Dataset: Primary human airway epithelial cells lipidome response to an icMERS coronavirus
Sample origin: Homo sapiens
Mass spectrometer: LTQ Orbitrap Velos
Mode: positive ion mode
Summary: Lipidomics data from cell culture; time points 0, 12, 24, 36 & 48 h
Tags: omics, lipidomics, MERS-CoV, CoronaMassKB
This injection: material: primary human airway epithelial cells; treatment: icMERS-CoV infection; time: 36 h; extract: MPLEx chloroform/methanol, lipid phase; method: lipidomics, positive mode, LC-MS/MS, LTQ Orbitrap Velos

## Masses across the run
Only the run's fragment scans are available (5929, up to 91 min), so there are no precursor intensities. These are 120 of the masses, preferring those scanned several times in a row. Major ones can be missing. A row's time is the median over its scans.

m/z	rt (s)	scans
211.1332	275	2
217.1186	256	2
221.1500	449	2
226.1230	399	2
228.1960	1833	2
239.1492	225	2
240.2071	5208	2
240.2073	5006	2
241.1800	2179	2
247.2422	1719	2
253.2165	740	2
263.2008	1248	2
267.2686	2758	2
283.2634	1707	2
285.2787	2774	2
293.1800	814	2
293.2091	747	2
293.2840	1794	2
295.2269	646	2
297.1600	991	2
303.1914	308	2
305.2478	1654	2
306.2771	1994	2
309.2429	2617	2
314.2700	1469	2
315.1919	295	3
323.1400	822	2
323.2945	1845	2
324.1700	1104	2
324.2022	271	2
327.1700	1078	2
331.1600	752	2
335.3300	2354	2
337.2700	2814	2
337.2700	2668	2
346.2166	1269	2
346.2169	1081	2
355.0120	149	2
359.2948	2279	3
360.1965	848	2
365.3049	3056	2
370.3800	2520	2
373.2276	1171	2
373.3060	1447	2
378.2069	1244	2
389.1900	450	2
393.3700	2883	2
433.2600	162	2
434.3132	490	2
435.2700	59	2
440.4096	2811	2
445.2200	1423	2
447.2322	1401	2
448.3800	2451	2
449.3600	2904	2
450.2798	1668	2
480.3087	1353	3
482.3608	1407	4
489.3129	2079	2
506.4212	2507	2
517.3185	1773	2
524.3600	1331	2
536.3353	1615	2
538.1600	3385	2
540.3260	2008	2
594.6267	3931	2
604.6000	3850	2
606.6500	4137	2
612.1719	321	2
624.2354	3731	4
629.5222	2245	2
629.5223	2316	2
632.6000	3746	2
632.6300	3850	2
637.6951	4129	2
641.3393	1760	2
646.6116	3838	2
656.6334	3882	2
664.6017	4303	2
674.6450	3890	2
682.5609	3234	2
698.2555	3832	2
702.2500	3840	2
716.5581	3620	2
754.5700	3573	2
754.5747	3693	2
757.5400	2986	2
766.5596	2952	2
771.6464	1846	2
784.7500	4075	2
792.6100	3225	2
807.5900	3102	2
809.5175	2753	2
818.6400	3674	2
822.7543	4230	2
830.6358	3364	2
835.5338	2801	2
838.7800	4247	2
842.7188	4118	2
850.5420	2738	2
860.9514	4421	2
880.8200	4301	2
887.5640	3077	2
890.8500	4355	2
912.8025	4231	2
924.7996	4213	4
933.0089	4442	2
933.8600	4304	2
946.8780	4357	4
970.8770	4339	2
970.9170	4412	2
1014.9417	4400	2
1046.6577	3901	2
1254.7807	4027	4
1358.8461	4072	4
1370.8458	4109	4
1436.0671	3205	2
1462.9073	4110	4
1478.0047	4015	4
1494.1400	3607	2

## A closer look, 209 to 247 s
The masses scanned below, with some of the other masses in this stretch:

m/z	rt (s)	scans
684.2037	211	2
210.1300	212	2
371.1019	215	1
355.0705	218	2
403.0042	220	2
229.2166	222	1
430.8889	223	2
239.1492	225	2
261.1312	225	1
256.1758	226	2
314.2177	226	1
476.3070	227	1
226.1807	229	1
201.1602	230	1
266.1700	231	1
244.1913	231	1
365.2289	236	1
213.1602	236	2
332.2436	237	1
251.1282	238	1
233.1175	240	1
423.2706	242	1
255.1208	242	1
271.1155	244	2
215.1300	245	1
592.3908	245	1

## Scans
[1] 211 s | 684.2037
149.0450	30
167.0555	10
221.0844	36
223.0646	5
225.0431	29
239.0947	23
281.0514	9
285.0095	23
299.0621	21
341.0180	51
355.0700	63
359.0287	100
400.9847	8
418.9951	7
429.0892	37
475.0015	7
Likely siloxane background ion. (p = 0.95)

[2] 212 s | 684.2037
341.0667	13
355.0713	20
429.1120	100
Likely siloxane background ion. A better scan would help confirm this. (p = 0.93)

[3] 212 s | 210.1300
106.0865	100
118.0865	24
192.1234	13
Unassigned.

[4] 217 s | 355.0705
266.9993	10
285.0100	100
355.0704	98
Likely siloxane background ion. (p = 0.95)

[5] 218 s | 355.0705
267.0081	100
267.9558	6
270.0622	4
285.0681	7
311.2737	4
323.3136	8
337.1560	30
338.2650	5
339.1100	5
Likely siloxane background ion. A better scan would help confirm this. (p = 0.93)

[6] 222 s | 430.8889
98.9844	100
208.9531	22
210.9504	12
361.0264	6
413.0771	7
Likely inorganic or metal-containing ion. (p = 0.80)

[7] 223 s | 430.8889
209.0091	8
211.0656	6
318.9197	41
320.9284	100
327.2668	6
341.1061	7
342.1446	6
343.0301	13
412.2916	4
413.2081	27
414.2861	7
Likely inorganic or metal-containing ion. A better scan would help confirm this. (p = 0.78)

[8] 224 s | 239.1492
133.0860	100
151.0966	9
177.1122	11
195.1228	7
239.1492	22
Tentatively pentaethylene glycol, OCCOCCOCCOCCOCCO (C10H22O6, [M+H]+). (p = 0.70). Likely class: Organooxygen compounds.
Ranked candidates for C10H22O6 [M+H]+:
pentaethylene glycol, OCCOCCOCCOCCOCCO: 70%
not listed: 30%
Peaks:
239.1492 C10H23O6+ (precursor)
195.1228 C8H19O5+ (loss of C2H4O)
177.1122 C8H17O4+ (loss of C2H6O2)
151.0966 C6H15O4+ (loss of C4H8O2)
133.0860 C6H13O3+

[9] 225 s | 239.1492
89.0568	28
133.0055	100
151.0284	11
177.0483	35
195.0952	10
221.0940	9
Composition C10H23O6+; not identified further. A better scan would help confirm this. Some main peaks are unassigned, so the spectrum may be mixed.

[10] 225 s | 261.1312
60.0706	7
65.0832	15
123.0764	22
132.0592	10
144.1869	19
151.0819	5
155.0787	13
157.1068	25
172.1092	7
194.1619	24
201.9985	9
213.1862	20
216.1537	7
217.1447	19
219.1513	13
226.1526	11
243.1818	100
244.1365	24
Elutes with scan 8, and the two masses fit one molecule, C10H22O6, as [M+H]+ there and [M+Na]+ here. So this ion is probably C10H22NaO6+.

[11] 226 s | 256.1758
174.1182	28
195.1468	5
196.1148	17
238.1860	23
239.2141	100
Best ion formula, uncertain: C10H26NO6+. Another ion of the same compound would help confirm this. Some main peaks are unassigned, so the spectrum may be mixed.

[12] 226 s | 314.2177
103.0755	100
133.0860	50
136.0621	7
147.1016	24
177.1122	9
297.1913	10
Tentatively hexaethylene glycol monomethyl ether, COCCOCCOCCOCCOCCOCCO (C13H28O7, [M+NH4]+). (p = 0.66).
Ranked candidates for C13H28O7 [M+NH4]+:
hexaethylene glycol monomethyl ether, COCCOCCOCCOCCOCCOCCO: 66%
not listed: 34%
Peaks:
297.1913 C13H29O7+ (loss of NH3)
147.1016 C7H15O3+
133.0860 C6H13O3+
103.0755 C5H11O2+

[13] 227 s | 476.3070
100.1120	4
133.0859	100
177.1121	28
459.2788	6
Tentatively decaethylene glycol, OCCOCCOCCOCCOCCOCCOCCOCCOCCOCCO (C20H42O11, [M+NH4]+). (p = 0.57). Likely class: Organooxygen compounds.
Ranked candidates for C20H42O11 [M+NH4]+:
decaethylene glycol, OCCOCCOCCOCCOCCOCCOCCOCCOCCOCCO: 57%
not listed: 43%
Peaks:
459.2788 C20H43O11+ (loss of NH3)
177.1121 C8H17O4+
133.0859 C6H13O3+

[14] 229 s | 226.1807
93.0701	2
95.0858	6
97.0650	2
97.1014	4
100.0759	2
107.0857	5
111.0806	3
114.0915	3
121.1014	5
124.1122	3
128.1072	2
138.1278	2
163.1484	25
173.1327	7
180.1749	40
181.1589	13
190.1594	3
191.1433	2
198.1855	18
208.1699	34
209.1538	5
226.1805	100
Composition C13H24NO2+; not identified further. (p = 0.99).
Peaks:
226.1805 C13H24NO2+ (precursor)
209.1538 C13H21O2+ (loss of NH3)
208.1699 C13H22NO+ (loss of H2O)
198.1855 C12H24NO+ (loss of CO)
191.1433 C13H19O+ (loss of H2O + NH3)
190.1594 C13H20N+ (loss of 2 H2O)
181.1589 C12H21O+ (loss of CH3NO)
180.1749 C12H22N+ (loss of CH2O2)
173.1327 C13H17+ (loss of 2 H2O + NH3)
163.1484 C12H19+ (loss of CH5NO2)
138.1278 C9H16N+ (loss of C4H8O2)
128.1072 C7H14NO+ (loss of C6H10O)
124.1122 C8H14N+
121.1014 C9H13+
114.0915 C6H12NO+
111.0806 C7H11O+
107.0857 C8H11+
100.0759 C5H10NO+
97.1014 C7H13+
97.0650 C6H9O+
95.0858 C7H11+
93.0701 C7H9+

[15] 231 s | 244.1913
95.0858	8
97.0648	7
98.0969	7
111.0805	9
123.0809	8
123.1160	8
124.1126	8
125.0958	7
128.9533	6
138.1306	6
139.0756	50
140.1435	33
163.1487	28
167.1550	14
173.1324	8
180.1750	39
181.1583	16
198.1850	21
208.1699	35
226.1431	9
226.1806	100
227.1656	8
[M+H]+ of C13H25NO3; a weak lead is N-Undecanoylglycine, CCCCCCCCCCC(=O)NCC(=O)O or something close to it. (p = 0.70).
Peaks:
227.1656 C13H23O3+ (loss of NH3)
226.1806 C13H24NO2+ (loss of H2O)
208.1699 C13H22NO+ (loss of 2 H2O)
198.1850 C12H24NO+ (loss of CH2O2)
181.1583 C12H21O+ (loss of CH5NO2)
180.1750 C12H22N+ (loss of CH2O2 + H2O)
173.1324 C13H17+
163.1487 C12H19+
140.1435 C9H18N+
125.0958 C8H13O+
124.1126 C8H14N+
123.1160 C9H15+
123.0809 C8H11O+
111.0805 C7H11O+
98.0969 C6H12N+
97.0648 C6H9O+
95.0858 C7H11+

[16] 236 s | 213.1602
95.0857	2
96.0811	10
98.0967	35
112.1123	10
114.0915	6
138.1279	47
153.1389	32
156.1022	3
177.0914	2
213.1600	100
Best ion formula, uncertain: C11H21N2O2+. (p = 0.73).
Peaks:
213.1600 C11H21N2O2+ (precursor)
156.1022 C8H14NO2+ (loss of C3H7N)
153.1389 C9H17N2+ (loss of C2H4O2)
138.1279 C9H16N+ (loss of C2H5NO2)
114.0915 C6H12NO+ (loss of C5H9NO)
112.1123 C7H14N+
98.0967 C6H12N+
96.0811 C6H10N+
95.0857 C7H11+

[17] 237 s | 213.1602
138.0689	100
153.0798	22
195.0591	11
Best ion formula, uncertain: C11H21N2O2+. A better scan would help confirm this.

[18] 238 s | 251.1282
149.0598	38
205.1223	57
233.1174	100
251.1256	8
C14H19O4+; most likely C14H18O4 as [M+H]+. No structure assigned. (p = 0.99). Likely class: Organooxygen compounds.
Ranked candidates for C14H18O4 [M+H]+:
5-(4-ethoxyphenyl)-3-methyl-5-oxopentanoic acid, CCOc1ccc(C(=O)CC(C)CC(=O)O)cc1: 22%
6-(4-ethoxyphenyl)-6-oxohexanoic acid, CCOc1ccc(C(=O)CCCCC(=O)O)cc1: 17%
not listed: 61%
Peaks:
251.1256 C14H19O4+ (precursor)
233.1174 C14H17O3+ (loss of H2O)
205.1223 C13H17O2+ (loss of CH2O2)
149.0598 C9H9O2+

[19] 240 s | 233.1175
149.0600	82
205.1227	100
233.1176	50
Comes out with scan 18, and the two masses fit one molecule, C14H18O4, as [M+H]+ there and [M+H-H2O]+ here. [M+H-H2O]+ of C14H18O4; a weak lead is 5-(4-ethoxyphenyl)-3-methyl-5-oxopentanoic acid, CCOc1ccc(C(=O)CC(C)CC(=O)O)cc1 or something close to it. (p = 0.52).
Ranked candidates for C14H18O4 [M+H-H2O]+:
5-(4-ethoxyphenyl)-3-methyl-5-oxopentanoic acid, CCOc1ccc(C(=O)CC(C)CC(=O)O)cc1: 29%
not listed: 71%
Peaks:
233.1176 C14H17O3+ (precursor)
205.1227 C13H17O2+ (loss of CO)
149.0600 C9H9O2+ (loss of C5H8O)

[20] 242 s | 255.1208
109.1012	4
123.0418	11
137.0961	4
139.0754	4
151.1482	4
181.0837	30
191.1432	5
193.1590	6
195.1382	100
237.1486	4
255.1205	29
Best ion formula, uncertain: C13H19O5+. This spectrum alone may not be enough to confirm it. (p = 0.62).
Peaks:
255.1205 C13H19O5+ (precursor)
139.0754 C8H11O2+
137.0961 C9H13O+
109.1012 C8H13+

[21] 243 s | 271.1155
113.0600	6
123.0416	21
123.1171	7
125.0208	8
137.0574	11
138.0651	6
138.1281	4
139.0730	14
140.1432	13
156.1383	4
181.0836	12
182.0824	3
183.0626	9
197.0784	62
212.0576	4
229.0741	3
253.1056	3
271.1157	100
Neutral losses: C5H8O4 to 139.0730. Small ions: 113.0600 C6H9O2+.

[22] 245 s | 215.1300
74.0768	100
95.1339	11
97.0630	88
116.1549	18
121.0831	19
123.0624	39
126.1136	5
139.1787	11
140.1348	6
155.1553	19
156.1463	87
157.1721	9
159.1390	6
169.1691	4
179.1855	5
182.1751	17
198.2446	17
Small ions: 159.1390 C9H19O2+.

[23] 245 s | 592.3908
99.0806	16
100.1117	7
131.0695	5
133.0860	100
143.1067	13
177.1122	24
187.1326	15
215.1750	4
Best ion formula, uncertain: C26H58NO13+. (p = 0.62).
Ranked candidates for C26H54O13 [M+NH4]+:
OCCOCCOCCOCCOCCOCCCCOCCOCCOCCOCCOCCOCCO: 15%
not listed: 85%
Peaks:
187.1326 C10H19O3+
177.1122 C8H17O4+
143.1067 C8H15O2+
133.0860 C6H13O3+
131.0695 C6H11O3+
99.0806 C6H11O+

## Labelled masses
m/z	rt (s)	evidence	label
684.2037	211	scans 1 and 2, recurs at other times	probably a siloxane background ion (perhaps background, or a peak's tail)
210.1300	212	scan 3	unknown
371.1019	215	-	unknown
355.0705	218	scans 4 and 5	probably a siloxane background ion
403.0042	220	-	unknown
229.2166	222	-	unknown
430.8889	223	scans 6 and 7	probably an inorganic or metal-containing ion
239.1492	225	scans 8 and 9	tentatively pentaethylene glycol, C10H22O6 [M+H]+, usually a lab contaminant
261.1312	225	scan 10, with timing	probably [M+Na]+ of the molecule that gives 239.1492 (tentatively pentaethylene glycol), usually a lab contaminant
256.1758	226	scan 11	tentatively C10H26NO6+ (the spectrum may be mixed)
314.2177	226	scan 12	tentatively hexaethylene glycol monomethyl ether, C13H28O7 [M+NH4]+, usually a lab contaminant
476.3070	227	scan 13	tentatively decaethylene glycol, C20H42O11 [M+NH4]+, usually a lab contaminant
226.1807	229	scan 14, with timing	probably [M+H-H2O]+ of the molecule that gives 244.1913 (tentatively N-Undecanoylglycine or an isomer)
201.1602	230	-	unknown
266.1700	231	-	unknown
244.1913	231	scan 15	tentatively N-Undecanoylglycine or an isomer, C13H25NO3 [M+H]+
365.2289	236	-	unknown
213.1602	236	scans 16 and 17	tentatively C11H21N2O2+
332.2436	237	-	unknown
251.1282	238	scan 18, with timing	probably [M+H]+ of the molecule that gives 233.1175 (C14H18O4)
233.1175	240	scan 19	tentatively 5-(4-ethoxyphenyl)-3-methyl-5-oxopentanoic acid or an isomer, C14H18O4 [M+H-H2O]+
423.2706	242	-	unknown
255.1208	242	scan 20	tentatively C13H19O5+
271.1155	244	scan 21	unknown
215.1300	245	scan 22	unknown
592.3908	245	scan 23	tentatively C26H58NO13+

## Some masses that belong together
- At 225 s, 2 masses probably come from one molecule, tentatively pentaethylene glycol (C10H22O6), usually a lab contaminant: 239.1492 [M+H]+ and 261.1312 [M+Na]+.
- At 231 s, 2 masses probably come from one molecule, tentatively N-Undecanoylglycine or an isomer (C13H25NO3): 244.1913 [M+H]+ and 226.1807 [M+H-H2O]+.
- At 240 s, 2 masses probably come from one molecule, tentatively 5-(4-ethoxyphenyl)-3-methyl-5-oxopentanoic acid or an isomer (C14H18O4): 233.1175 [M+H-H2O]+ and 251.1282 [M+H]+.